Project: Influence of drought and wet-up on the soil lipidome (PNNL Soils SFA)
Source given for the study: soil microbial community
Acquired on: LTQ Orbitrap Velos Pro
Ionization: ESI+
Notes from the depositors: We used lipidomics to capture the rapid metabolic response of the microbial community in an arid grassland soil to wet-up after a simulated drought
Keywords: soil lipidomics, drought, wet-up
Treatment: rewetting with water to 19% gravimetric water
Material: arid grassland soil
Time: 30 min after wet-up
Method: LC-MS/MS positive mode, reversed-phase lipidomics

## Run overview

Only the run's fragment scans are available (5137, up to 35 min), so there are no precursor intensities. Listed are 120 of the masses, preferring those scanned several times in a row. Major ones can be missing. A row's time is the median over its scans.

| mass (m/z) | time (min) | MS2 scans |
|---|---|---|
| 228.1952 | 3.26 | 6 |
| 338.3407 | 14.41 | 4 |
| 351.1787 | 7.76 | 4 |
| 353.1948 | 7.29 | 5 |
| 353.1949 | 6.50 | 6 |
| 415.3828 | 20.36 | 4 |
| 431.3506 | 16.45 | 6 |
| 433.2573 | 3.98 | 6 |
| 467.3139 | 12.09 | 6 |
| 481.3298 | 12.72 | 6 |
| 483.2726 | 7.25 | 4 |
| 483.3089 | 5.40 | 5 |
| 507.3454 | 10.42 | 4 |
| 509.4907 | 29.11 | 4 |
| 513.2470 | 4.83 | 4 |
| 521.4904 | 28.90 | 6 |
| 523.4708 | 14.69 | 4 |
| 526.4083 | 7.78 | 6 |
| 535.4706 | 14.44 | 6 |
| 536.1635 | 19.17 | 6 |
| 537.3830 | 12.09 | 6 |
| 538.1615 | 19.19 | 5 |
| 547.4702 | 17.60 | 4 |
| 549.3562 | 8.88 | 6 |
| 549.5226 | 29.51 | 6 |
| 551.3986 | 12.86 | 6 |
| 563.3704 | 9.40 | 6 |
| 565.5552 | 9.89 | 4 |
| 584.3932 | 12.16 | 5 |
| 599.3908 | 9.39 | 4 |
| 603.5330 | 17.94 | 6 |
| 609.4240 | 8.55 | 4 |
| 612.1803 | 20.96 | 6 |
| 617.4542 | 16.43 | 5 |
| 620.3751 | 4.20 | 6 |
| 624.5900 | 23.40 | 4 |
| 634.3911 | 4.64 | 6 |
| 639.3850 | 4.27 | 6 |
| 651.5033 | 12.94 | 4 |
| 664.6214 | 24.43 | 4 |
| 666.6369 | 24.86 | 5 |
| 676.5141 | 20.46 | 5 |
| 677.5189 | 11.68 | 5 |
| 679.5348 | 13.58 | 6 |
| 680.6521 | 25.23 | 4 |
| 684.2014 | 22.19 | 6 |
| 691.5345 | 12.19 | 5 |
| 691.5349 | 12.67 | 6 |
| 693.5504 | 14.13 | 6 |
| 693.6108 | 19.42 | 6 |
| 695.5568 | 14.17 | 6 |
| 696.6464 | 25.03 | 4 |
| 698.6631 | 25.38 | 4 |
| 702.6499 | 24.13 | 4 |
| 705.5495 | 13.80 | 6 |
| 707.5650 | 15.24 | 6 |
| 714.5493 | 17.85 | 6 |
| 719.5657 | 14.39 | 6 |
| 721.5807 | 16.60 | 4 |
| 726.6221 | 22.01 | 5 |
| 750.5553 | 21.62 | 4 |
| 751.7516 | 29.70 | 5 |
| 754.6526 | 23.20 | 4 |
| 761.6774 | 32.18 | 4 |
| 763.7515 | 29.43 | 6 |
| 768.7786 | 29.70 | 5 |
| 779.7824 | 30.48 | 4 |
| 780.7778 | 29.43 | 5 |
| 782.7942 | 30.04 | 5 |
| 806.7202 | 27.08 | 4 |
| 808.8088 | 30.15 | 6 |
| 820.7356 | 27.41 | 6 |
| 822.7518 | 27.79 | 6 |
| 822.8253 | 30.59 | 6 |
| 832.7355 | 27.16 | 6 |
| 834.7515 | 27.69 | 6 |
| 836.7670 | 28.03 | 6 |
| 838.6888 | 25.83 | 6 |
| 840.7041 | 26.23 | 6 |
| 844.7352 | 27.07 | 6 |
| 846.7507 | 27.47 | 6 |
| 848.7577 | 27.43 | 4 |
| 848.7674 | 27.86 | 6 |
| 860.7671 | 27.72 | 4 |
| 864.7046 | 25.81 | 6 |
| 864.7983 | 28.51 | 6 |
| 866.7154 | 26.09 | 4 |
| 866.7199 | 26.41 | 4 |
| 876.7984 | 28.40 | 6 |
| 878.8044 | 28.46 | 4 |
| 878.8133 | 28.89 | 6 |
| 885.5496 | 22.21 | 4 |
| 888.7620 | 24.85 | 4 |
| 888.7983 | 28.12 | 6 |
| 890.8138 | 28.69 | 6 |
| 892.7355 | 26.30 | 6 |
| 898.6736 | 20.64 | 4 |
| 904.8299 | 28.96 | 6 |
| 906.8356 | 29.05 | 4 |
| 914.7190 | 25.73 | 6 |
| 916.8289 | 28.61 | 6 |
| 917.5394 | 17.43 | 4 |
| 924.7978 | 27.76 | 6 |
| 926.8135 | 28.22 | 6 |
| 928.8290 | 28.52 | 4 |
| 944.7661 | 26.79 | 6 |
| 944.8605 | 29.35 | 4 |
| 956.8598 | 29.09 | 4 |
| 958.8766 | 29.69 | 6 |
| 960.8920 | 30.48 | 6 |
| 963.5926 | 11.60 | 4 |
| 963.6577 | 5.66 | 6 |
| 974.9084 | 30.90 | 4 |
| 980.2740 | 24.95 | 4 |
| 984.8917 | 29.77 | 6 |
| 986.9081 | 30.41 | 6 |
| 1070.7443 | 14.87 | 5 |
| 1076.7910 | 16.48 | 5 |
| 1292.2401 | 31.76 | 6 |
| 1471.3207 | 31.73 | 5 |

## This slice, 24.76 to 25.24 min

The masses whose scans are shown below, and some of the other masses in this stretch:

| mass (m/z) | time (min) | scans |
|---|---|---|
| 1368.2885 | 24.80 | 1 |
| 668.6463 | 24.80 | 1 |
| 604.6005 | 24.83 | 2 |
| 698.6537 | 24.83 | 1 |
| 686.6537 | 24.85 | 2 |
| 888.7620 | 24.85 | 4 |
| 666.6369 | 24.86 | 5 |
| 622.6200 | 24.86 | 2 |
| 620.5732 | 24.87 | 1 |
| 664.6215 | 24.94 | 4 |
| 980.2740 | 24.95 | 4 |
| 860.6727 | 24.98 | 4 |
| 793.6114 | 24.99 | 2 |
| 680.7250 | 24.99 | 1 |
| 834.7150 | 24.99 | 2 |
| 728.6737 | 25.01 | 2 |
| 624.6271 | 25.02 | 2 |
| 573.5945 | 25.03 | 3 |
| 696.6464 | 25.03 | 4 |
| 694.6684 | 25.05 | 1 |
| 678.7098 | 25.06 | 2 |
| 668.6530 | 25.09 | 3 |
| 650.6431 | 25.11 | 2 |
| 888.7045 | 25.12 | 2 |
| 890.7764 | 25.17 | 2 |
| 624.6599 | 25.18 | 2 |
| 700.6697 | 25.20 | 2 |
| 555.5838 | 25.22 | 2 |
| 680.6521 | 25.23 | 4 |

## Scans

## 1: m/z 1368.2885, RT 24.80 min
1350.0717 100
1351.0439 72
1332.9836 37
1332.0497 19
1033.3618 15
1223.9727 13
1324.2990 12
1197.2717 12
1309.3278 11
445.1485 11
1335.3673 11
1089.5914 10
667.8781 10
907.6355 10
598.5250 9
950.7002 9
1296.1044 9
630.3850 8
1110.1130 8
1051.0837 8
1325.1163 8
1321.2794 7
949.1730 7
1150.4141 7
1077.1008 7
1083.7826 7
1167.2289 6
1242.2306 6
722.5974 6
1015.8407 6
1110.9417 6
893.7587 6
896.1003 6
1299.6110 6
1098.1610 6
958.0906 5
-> Composition C84H171N2O10+; not identified further. This ion alone may not settle the call. Much of the strong signal is not assigned to this ion.

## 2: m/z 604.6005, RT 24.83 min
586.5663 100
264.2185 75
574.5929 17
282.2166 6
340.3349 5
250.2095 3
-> Likely the lipid Cer 40:1;O2 (C40H79NO3, [M+H-H2O]+). A better scan would help confirm this. (p = 0.71).
Peak assignments: 574.5929 C39H76NO+ (loss of CH2O); 586.5663 C40H74O2+•

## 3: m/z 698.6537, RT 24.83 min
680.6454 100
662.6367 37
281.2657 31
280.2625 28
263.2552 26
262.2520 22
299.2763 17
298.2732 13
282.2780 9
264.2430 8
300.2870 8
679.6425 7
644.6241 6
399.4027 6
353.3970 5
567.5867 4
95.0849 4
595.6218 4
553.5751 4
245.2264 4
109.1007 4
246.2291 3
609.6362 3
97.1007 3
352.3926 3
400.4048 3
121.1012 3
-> Tentative composition C43H86NO5+. The selected precursor is its M+2 isotope peak.

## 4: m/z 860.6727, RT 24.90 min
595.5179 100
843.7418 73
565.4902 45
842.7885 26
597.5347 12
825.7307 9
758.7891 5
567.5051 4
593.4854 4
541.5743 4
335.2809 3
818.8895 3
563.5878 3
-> Composition C55H90NO6+; not identified further. A better scan would help confirm this.

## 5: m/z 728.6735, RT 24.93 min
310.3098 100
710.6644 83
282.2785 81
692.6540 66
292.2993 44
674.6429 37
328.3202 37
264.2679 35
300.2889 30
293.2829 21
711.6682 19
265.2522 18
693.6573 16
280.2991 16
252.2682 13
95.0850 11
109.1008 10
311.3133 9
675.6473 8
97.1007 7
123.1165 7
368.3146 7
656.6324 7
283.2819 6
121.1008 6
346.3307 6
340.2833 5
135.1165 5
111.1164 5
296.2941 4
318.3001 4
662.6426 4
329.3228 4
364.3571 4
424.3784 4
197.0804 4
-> Tentatively the lipid Cer 44:0;O5 (C44H89NO6, [M+H]+). (p = 0.56).
Peak assignments: 95.0850 C7H11+; 97.1007 C7H13+; 109.1008 C8H13+; 111.1164 C8H15+; 121.1008 C9H13+; 123.1165 C9H15+; 135.1165 C10H15+; 252.2682 C17H34N+; 264.2679 C18H34N+; 265.2522 C18H33O+; 280.2991 C19H38N+; 282.2785 C18H36NO+; 292.2993 C20H38N+; 293.2829 C20H37O+; 296.2941 C19H38NO+; 300.2889 C18H38NO2+; 310.3098 C20H40NO+; 318.3001 C18H40NO3+; 328.3202 C20H42NO2+; 340.2833 C20H38NO3+; 346.3307 C20H44NO3+; 368.3146 C22H42NO3+; 656.6324 C44H82NO2+; 662.6426 C43H84NO3+; 674.6429 C44H84NO3+ (loss of 3 H2O); 692.6540 C44H86NO4+ (loss of 2 H2O); 710.6644 C44H88NO5+ (loss of H2O)

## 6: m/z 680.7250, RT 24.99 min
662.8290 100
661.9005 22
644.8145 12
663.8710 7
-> Likely inorganic or metal-containing ion. (p = 0.65)

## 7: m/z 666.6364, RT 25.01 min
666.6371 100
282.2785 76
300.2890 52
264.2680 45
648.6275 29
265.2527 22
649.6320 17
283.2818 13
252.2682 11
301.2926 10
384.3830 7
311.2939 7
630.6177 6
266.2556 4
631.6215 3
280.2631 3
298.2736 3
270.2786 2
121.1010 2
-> Cer 42:1;O3, C42H83NO4, [M+H]+ (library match).
Peak assignments: 121.1010 C9H13+; 252.2682 C17H34N+; 264.2680 C18H34N+; 265.2527 C18H33O+; 270.2786 C17H36NO+; 280.2631 C18H34NO+; 282.2785 C18H36NO+; 298.2736 C18H36NO2+; 300.2890 C18H38NO2+; 384.3830 C24H50NO2+; 630.6177 C42H80NO2+ (loss of 2 H2O); 648.6275 C42H82NO3+ (loss of H2O); 666.6371 precursor

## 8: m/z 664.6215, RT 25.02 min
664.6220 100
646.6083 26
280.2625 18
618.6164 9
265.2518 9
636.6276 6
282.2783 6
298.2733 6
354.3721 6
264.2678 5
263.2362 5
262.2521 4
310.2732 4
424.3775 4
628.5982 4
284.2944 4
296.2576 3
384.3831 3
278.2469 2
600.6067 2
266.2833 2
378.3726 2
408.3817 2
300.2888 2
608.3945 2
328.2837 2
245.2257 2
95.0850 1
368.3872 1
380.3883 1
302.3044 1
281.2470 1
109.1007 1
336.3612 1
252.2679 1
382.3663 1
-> Composition C42H82NO4+; not identified further. (p = 0.98).
Peak assignments: 95.0850 C7H11+; 109.1007 C8H13+; 245.2257 C18H29+; 262.2521 C18H32N+; 263.2362 C18H31O+; 264.2678 C18H34N+; 265.2518 C18H33O+; 266.2833 C18H36N+; 278.2469 C18H32NO+; 280.2625 C18H34NO+; 281.2470 C18H33O2+; 282.2783 C18H36NO+; 284.2944 C18H38NO+; 296.2576 C18H34NO2+; 298.2733 C18H36NO2+; 300.2888 C18H38NO2+; 302.3044 C18H40NO2+; 310.2732 C19H36NO2+; 328.2837 C19H38NO3+; 336.3612 C23H46N+; 354.3721 C23H48NO+; 368.3872 C24H50NO+; 378.3726 C25H48NO+; 380.3883 C25H50NO+; 384.3831 C24H50NO2+; 408.3817 C26H50NO2+; 424.3775 C26H50NO3+; 600.6067 C41H78NO+ (loss of CH2O2 + H2O); 618.6164 C41H80NO2+ (loss of CH2O2); 628.5982 C42H78NO2+ (loss of 2 H2O); 636.6276 C41H82NO3+ (loss of CO); 646.6083 C42H80NO3+ (loss of H2O); 664.6220 precursor

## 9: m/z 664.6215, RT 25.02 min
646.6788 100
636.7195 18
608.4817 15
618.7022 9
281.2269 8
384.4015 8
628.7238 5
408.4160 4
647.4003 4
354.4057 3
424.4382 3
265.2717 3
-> Composition C42H82NO4+; not identified further. A better scan would help confirm this. Much of the strong signal is not assigned to this ion.

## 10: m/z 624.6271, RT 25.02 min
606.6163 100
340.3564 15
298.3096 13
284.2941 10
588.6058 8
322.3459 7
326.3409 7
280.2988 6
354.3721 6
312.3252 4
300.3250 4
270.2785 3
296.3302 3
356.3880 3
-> Ion C40H82NO3+, likely [M+H]+ of C40H81NO3; structure open. (p = 1.00). Likely class: Sphingolipids.
Peak assignments: 280.2988 C19H38N+; 284.2941 C18H38NO+; 298.3096 C19H40NO+; 322.3459 C22H44N+; 326.3409 C21H44NO+; 340.3564 C22H46NO+; 354.3721 C23H48NO+; 588.6058 C40H78NO+ (loss of 2 H2O); 606.6163 C40H80NO2+ (loss of H2O)

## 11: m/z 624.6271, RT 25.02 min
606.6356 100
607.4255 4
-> Composition C40H82NO3+; not identified further. A better scan would help confirm this. Much of the strong signal is not assigned to this ion.

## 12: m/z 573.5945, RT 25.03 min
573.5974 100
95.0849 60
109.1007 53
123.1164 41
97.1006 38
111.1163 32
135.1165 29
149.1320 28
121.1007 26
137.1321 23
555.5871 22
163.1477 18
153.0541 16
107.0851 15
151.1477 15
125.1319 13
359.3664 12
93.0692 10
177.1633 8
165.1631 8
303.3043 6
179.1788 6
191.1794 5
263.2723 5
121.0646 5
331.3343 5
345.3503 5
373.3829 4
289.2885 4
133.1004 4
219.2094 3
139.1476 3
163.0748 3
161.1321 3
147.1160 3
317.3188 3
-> Tentative composition C40H77O+. (p = 0.77).
Peak assignments: 93.0692 C7H9+; 95.0849 C7H11+; 97.1006 C7H13+; 107.0851 C8H11+; 109.1007 C8H13+; 111.1163 C8H15+; 121.1007 C9H13+; 123.1164 C9H15+; 125.1319 C9H17+; 133.1004 C10H13+; 135.1165 C10H15+; 137.1321 C10H17+; 139.1476 C10H19+; 147.1160 C11H15+; 149.1320 C11H17+; 151.1477 C11H19+; 161.1321 C12H17+; 163.1477 C12H19+; 165.1631 C12H21+; 177.1633 C13H21+; 179.1788 C13H23+; 191.1794 C14H23+; 219.2094 C16H27+; 263.2723 C19H35+; 289.2885 C21H37+; 303.3043 C22H39+; 317.3188 C23H41+; 331.3343 C24H43+; 345.3503 C25H45+; 359.3664 C26H47+; 373.3829 C27H49+; 555.5871 C40H75+ (loss of H2O); 573.5974 precursor

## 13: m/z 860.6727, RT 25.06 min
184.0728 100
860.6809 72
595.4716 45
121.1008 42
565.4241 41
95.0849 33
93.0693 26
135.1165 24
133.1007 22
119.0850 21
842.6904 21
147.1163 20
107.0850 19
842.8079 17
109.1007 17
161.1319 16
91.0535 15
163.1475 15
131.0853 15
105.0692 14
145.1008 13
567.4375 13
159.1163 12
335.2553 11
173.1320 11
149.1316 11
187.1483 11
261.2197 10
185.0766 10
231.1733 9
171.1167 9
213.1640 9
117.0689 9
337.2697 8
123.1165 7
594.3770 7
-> Lipid: TG 52:10 (C55H86O6, [M+NH4]+).
Peak assignments: 91.0535 C7H7+; 93.0693 C7H9+; 95.0849 C7H11+; 105.0692 C8H9+; 107.0850 C8H11+; 109.1007 C8H13+; 117.0689 C9H9+; 119.0850 C9H11+; 121.1008 C9H13+; 123.1165 C9H15+; 131.0853 C10H11+; 133.1007 C10H13+; 135.1165 C10H15+; 145.1008 C11H13+; 147.1163 C11H15+; 149.1316 C11H17+; 159.1163 C12H15+; 161.1319 C12H17+; 163.1475 C12H19+; 171.1167 C13H15+; 173.1320 C13H17+; 187.1483 C14H19+; 213.1640 C16H21+; 231.1733 C16H23O+; 261.2197 C18H29O+; 335.2553 C21H35O3+; 565.4241 C37H57O4+; 567.4375 C37H59O4+; 594.3770 C36H52NO6+; 595.4716 C39H63O4+; 860.6809 precursor

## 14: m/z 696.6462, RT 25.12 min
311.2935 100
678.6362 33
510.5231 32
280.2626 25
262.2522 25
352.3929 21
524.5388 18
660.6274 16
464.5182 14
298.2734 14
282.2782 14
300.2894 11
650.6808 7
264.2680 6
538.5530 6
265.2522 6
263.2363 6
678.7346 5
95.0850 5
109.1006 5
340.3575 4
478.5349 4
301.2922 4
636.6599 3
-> Composition C43H86NO5+; not identified further. (p = 1.00).
Peak assignments: 95.0850 C7H11+; 109.1006 C8H13+; 262.2522 C18H32N+; 263.2363 C18H31O+; 264.2680 C18H34N+; 265.2522 C18H33O+; 280.2626 C18H34NO+; 282.2782 C18H36NO+; 298.2734 C18H36NO2+; 300.2894 C18H38NO2+; 311.2935 C20H39O2+; 340.3575 C22H46NO+; 352.3929 C24H50N+; 464.5182 C32H66N+; 510.5231 C33H68NO2+; 524.5388 C34H70NO2+; 538.5530 C35H72NO2+; 660.6274 C43H82NO3+ (loss of 2 H2O); 678.6362 C43H84NO4+ (loss of H2O)

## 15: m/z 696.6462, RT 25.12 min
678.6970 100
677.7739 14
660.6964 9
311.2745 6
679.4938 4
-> Tentative composition C43H86NO5+. Much of the strong signal is not assigned to this ion.

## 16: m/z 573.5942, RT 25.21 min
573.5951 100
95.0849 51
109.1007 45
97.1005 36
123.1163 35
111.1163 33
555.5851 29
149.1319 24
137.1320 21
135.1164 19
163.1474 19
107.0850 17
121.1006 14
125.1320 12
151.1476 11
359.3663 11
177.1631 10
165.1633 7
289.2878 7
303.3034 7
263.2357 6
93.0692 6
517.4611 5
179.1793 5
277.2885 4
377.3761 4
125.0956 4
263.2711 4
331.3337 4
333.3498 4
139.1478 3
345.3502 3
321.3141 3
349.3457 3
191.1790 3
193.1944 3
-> Tentative composition C40H77O+. (p = 0.77).
Peak assignments: 93.0692 C7H9+; 95.0849 C7H11+; 97.1005 C7H13+; 107.0850 C8H11+; 109.1007 C8H13+; 111.1163 C8H15+; 121.1006 C9H13+; 123.1163 C9H15+; 125.0956 C8H13O+; 125.1320 C9H17+; 135.1164 C10H15+; 137.1320 C10H17+; 139.1478 C10H19+; 149.1319 C11H17+; 151.1476 C11H19+; 163.1474 C12H19+; 165.1633 C12H21+; 177.1631 C13H21+; 179.1793 C13H23+; 191.1790 C14H23+; 193.1944 C14H25+; 263.2357 C18H31O+; 263.2711 C19H35+; 277.2885 C20H37+; 289.2878 C21H37+; 303.3034 C22H39+; 321.3141 C22H41O+; 331.3337 C24H43+; 333.3498 C24H45+; 345.3502 C25H45+; 349.3457 C24H45O+; 359.3663 C26H47+; 377.3761 C26H49O+; 555.5851 C40H75+ (loss of H2O); 573.5951 precursor

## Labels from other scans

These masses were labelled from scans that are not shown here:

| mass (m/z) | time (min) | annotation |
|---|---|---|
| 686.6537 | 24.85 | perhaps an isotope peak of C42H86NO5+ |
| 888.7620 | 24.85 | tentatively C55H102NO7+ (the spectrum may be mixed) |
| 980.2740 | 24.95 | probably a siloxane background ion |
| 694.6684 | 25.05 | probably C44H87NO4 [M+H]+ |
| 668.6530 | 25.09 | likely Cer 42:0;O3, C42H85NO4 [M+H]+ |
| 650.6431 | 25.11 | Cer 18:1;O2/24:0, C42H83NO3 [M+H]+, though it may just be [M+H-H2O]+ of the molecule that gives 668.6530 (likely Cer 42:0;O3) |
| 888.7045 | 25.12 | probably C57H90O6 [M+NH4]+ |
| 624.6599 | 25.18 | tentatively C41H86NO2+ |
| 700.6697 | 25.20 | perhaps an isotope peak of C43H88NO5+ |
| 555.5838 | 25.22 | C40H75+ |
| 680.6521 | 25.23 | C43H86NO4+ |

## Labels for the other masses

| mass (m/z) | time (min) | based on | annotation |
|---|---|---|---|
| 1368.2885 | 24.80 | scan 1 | probably C84H171N2O10+ (the spectrum may be mixed) |
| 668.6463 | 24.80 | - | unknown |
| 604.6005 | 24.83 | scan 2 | likely Cer 40:1;O2, C40H79NO3 [M+H-H2O]+ |
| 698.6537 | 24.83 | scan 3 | perhaps an isotope peak of C43H86NO5+ |
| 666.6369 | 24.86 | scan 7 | putatively Cer 42:1;O3, C42H83NO4 [M+H]+ |
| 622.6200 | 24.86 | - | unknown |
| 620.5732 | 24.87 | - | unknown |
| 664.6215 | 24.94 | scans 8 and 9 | C42H82NO4+ |
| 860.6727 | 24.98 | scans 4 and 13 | TG 52:10, C55H86O6 [M+NH4]+ |
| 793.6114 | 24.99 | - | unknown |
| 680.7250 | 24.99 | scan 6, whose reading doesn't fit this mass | unknown |
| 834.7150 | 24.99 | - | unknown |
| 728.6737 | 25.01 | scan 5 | tentatively Cer 44:0;O5, C44H89NO6 [M+H]+ |
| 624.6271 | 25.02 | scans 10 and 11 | probably C40H81NO3 [M+H]+ |
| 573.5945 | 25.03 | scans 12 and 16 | tentatively C40H77O+ |
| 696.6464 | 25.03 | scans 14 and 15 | C43H86NO5+ |
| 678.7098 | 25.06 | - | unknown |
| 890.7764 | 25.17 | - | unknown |